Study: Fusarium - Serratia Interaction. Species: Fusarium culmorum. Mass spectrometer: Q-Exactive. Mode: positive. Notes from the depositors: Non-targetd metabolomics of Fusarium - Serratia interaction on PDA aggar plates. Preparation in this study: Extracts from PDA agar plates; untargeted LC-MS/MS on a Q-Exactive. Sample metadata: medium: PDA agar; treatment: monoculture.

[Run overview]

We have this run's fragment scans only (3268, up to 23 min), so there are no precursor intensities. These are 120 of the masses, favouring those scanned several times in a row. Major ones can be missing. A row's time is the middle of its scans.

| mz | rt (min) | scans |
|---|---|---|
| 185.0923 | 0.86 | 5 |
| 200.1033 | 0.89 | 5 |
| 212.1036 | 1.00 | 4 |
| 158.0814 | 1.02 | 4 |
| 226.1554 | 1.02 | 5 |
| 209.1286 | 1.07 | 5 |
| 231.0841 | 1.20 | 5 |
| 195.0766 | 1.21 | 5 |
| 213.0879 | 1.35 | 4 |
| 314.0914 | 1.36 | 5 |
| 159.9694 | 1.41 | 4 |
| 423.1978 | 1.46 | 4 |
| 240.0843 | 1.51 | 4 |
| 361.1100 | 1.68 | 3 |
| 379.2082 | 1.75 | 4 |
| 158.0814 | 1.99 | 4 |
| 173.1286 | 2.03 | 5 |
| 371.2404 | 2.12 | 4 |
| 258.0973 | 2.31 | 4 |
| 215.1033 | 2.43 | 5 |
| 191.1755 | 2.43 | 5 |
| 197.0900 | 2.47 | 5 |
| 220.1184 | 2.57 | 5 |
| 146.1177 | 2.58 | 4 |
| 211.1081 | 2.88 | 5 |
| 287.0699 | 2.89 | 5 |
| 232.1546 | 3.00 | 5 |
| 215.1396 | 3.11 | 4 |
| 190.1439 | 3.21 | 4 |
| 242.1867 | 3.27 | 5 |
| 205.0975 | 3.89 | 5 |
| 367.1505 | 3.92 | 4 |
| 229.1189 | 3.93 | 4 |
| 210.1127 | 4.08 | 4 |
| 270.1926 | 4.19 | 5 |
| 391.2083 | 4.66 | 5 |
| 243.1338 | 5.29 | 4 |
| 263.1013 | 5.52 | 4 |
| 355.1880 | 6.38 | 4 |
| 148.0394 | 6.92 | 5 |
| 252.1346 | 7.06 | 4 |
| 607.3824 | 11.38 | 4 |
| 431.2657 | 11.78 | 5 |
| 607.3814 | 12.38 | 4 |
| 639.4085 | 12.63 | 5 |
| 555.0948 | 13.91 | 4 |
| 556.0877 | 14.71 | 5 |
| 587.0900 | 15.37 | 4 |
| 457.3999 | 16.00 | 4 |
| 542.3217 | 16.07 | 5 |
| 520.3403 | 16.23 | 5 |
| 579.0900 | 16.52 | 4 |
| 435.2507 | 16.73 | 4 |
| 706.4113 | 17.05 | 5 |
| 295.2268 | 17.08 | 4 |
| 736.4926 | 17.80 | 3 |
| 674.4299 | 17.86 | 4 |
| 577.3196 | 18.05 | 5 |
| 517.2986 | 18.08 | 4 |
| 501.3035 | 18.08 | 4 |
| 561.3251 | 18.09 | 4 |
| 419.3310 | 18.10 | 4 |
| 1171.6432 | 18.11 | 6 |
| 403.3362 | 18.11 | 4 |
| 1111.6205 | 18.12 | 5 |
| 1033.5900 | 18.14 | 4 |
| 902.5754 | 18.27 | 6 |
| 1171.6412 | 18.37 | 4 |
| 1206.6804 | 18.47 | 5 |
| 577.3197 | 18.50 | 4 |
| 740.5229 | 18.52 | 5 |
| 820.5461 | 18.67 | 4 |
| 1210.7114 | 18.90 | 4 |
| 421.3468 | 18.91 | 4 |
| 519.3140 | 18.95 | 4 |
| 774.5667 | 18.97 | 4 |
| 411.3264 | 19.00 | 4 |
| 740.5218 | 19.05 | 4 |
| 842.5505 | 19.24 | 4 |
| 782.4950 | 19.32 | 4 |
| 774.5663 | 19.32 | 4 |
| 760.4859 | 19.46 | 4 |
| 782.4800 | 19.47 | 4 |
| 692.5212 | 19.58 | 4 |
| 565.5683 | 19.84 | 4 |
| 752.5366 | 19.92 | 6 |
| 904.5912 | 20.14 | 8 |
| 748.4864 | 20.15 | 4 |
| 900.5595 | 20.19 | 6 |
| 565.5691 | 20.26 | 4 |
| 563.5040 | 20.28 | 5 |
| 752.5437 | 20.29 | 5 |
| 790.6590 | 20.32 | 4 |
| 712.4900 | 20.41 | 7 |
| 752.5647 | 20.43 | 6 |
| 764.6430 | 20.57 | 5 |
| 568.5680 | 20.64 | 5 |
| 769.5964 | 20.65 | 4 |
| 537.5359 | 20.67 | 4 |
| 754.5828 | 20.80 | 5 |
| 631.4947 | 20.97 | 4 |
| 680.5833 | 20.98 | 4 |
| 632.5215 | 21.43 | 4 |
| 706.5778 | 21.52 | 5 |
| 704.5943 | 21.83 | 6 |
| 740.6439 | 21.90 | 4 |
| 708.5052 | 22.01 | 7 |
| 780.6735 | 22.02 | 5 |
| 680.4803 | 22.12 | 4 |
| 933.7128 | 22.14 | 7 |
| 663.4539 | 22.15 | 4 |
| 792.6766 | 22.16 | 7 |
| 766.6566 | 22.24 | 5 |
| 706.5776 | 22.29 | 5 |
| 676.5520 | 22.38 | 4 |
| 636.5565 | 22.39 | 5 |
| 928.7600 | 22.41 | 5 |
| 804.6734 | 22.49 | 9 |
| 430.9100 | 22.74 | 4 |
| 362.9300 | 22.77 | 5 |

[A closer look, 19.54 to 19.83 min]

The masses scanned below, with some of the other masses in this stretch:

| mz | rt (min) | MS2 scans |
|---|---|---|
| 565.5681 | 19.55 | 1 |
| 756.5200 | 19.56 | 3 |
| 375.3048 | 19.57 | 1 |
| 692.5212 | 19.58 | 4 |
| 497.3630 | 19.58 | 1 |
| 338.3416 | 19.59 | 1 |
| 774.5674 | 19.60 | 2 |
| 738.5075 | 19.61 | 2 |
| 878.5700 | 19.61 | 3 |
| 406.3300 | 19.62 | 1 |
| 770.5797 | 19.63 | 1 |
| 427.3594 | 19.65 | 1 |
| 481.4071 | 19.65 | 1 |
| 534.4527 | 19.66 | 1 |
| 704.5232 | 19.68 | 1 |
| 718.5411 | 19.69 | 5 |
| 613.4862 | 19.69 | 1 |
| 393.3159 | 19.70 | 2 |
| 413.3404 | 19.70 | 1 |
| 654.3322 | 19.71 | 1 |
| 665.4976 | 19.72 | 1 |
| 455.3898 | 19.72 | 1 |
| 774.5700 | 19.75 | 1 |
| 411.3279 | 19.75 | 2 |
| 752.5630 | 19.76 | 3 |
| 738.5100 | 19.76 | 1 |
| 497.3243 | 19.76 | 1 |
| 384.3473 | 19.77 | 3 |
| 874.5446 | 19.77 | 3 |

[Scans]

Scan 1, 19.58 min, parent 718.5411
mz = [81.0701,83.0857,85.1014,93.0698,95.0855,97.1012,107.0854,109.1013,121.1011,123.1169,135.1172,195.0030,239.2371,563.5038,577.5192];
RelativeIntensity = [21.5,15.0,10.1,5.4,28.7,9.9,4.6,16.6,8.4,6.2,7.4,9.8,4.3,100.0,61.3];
Fragments are those of a phosphatidylethanolamine. Mass fits PE 34:1, C39H76NO8P, as [M+H]+.

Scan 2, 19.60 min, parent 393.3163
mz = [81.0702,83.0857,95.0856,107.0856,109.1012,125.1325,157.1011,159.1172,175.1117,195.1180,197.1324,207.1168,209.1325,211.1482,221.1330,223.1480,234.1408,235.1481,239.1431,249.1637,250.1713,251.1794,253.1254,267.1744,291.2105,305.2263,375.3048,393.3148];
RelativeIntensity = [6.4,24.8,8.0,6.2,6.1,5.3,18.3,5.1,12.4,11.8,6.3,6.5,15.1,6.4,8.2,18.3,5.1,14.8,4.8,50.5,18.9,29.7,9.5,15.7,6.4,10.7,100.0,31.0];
The ion is C28H41O+. Estimated probability 0.99.

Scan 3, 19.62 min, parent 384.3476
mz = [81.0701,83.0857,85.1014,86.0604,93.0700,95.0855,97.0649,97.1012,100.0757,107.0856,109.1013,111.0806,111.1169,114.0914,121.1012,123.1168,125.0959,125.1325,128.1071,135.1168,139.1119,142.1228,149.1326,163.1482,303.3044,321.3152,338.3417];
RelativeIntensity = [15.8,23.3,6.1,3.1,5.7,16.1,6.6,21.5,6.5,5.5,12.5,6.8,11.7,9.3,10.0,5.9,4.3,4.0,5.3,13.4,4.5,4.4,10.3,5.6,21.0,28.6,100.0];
Ion C23H46NO3+, likely [M+H]+ of C23H45NO3; structure open. Estimated probability 0.98.
Structure candidates for C23H45NO3 [M+H]+, most likely first:
- 14% 23-amino-23-oxotricosanoic acid, NC(=O)CCCCCCCCCCCCCCCCCCCCCC(=O)O
- 86% not listed

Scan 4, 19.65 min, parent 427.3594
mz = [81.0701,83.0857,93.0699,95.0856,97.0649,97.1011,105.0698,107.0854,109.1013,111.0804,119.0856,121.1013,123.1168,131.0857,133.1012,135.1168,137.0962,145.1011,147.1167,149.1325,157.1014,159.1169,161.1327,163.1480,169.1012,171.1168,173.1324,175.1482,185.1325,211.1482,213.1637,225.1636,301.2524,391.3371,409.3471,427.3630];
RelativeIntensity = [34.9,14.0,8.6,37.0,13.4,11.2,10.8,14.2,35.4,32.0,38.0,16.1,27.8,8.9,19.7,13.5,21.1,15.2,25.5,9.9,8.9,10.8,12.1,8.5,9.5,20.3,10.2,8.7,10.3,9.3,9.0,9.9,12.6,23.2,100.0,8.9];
The ion is C29H47O2+. Estimated probability 0.99. Class: Steroids and steroid derivatives.

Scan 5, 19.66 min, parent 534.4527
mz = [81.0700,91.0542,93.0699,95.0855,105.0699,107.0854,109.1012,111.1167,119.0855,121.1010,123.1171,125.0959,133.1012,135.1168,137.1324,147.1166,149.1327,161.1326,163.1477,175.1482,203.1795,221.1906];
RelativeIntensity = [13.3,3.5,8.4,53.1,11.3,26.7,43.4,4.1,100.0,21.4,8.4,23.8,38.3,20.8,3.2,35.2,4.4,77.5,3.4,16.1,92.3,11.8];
The ion is C33H60NO4+. Estimated probability 0.99.

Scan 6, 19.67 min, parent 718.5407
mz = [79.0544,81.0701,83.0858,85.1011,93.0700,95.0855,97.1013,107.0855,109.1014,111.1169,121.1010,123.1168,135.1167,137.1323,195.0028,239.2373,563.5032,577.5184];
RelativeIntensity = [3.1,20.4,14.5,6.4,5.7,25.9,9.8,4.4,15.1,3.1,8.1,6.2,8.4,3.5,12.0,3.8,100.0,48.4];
[M+H]+ of PE 34:1, C39H76NO8P (rule-based lipid annotation). Sum composition; the individual chains are not resolved.

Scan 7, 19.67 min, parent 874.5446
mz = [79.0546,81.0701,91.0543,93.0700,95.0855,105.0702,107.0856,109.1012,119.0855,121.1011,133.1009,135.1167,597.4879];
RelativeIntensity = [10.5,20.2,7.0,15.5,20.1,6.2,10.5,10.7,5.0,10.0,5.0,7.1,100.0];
phosphatidylinositol; PI 36:5; C45H77O13P; [M+NH4]+.

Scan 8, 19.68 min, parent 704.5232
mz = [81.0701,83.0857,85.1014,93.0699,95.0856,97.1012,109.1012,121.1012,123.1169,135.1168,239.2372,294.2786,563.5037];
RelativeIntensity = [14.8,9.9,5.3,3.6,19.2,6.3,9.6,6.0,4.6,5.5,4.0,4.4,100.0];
[M+H]+ of PE 33:1, C38H74NO8P (rule-based lipid annotation). Only the total of carbons and double bonds is known.

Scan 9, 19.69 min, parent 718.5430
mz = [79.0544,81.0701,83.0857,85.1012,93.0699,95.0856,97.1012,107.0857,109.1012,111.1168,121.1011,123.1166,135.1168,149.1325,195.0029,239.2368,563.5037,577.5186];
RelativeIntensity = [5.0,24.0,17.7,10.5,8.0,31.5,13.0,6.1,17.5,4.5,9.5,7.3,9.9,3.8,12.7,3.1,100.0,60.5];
PE 34:1, C39H76NO8P, [M+H]+; phosphatidylethanolamine by its class-specific fragments.

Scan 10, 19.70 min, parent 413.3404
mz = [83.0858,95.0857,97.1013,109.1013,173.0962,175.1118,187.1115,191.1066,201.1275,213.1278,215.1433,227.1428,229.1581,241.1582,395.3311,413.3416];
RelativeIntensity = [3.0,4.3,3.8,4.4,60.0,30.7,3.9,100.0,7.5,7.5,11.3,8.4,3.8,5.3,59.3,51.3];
Ion C28H45O2+, likely [M+H]+ of C28H44O2; structure open. Estimated probability 0.96.
Structure candidates for C28H44O2 [M+H]+, most likely first:
- 20% CC(C)C(C)CCC(C)C1CCC2C3=C(CCC21C)C1(C)CCC(O)CC1=CC3=O (in silico)
- 80% not listed

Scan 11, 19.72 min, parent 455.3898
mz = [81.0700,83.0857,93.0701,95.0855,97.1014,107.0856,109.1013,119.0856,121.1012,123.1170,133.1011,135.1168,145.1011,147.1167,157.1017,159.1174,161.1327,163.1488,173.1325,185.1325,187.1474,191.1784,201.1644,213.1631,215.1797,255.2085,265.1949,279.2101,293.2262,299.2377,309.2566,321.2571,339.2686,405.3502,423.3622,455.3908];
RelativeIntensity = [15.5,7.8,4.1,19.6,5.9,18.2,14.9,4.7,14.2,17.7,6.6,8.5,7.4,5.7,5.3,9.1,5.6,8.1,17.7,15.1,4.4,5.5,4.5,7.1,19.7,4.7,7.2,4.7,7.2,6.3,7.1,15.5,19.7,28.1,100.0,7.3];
Formula only (level 4): ion C31H51O2+; adduct uncertain.

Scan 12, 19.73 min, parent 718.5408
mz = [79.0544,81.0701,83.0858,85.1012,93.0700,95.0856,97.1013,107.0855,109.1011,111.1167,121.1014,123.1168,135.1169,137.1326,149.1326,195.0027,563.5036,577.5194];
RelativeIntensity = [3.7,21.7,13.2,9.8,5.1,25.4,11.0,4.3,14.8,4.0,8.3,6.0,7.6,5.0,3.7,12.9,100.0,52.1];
Fragments are those of a phosphatidylethanolamine. Mass fits PE 34:1, C39H76NO8P, as [M+H]+.

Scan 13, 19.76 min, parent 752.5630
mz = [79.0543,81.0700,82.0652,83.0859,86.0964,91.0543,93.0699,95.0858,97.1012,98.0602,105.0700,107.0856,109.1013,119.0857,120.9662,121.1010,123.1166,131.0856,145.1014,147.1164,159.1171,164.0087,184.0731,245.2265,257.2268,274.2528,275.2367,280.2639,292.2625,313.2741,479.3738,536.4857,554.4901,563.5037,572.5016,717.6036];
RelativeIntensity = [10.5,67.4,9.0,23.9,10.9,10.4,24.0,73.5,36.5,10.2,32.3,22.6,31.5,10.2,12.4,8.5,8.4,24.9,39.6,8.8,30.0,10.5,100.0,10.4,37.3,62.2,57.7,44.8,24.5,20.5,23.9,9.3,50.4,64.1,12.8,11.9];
Ion formula probably C43H79NO7P+. A better scan would help confirm this. Estimated probability 0.72.

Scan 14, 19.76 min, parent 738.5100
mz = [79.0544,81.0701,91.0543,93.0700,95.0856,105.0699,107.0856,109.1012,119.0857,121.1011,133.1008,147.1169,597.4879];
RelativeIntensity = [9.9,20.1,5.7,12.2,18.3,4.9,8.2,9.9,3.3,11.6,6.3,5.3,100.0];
[M+H]+ of PE 36:5, C41H72NO8P (rule-based lipid annotation).

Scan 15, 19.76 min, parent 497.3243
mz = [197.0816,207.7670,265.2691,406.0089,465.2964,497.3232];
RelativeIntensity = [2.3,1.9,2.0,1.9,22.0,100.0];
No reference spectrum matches. Candidate ion formulas, none certain: C24H50O8P+, score 0.15. Mass differences fit CH4O to 465.2964.

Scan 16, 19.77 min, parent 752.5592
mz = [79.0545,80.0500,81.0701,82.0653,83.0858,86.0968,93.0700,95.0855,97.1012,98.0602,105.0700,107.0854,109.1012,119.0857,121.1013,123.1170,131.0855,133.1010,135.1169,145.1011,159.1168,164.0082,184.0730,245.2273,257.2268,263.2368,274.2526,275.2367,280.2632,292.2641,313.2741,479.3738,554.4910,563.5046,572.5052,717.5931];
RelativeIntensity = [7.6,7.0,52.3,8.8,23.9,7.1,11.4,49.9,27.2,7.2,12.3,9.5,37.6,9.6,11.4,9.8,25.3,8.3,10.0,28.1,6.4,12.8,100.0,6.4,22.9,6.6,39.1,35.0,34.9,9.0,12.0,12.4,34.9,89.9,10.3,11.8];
Ion formula probably C43H79NO7P+. Estimated probability 0.74.

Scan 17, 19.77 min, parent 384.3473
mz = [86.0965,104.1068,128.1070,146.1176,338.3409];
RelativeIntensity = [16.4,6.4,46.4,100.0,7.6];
Ion C23H46NO3+, likely [M+H]+ of C23H45NO3; structure open. Estimated probability 0.96.

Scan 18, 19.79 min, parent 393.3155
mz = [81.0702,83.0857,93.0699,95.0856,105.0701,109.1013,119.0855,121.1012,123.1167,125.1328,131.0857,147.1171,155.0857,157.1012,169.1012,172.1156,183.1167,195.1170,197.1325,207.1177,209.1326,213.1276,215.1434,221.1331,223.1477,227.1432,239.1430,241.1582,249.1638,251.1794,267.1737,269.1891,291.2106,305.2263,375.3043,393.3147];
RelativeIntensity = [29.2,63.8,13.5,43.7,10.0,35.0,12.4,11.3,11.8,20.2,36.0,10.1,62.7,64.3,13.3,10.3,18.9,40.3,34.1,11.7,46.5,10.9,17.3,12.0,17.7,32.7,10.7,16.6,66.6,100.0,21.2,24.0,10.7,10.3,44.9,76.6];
The ion is C28H41O+. Estimated probability 0.99.

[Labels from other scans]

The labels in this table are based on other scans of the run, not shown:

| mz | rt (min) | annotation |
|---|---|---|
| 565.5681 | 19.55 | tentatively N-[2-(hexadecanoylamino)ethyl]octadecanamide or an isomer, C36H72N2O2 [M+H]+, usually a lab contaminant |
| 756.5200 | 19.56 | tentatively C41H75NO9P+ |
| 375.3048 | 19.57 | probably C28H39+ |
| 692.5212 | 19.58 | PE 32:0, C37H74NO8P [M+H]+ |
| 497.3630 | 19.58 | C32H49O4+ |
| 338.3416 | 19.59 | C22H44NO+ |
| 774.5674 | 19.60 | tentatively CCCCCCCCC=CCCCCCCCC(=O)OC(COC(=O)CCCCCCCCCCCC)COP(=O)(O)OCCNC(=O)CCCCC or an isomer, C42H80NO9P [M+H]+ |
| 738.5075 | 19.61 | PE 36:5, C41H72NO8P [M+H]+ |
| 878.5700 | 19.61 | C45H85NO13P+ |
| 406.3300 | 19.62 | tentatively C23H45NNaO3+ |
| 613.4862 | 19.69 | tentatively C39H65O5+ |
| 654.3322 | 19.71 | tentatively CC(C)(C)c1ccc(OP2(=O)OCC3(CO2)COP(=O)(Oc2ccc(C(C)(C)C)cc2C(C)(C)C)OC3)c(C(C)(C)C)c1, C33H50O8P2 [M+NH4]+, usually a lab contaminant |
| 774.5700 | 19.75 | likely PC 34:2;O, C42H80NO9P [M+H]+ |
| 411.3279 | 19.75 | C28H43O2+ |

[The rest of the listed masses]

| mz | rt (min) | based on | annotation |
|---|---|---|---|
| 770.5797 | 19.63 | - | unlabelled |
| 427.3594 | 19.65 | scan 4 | C29H47O2+ |
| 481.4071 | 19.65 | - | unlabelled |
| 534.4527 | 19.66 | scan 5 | C33H60NO4+ |
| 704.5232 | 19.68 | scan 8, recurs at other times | PE 33:1, C38H74NO8P [M+H]+ (perhaps background, or a peak's tail) |
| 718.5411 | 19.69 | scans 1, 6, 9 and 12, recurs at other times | PE 34:1, C39H76NO8P [M+H]+ (perhaps background, or a peak's tail) |
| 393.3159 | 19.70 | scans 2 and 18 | C28H41O+ |
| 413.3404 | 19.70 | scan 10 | probably C28H44O2 [M+H]+ |
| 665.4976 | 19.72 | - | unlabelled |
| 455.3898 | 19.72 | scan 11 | C31H51O2+ |
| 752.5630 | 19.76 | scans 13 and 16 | tentatively C43H79NO7P+ |
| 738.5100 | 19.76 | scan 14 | PE 36:5, C41H72NO8P [M+H]+ |
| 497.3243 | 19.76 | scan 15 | unlabelled |
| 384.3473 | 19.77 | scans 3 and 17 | probably C23H45NO3 [M+H]+ |
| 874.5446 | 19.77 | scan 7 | PI 36:5, C45H77O13P [M+NH4]+ |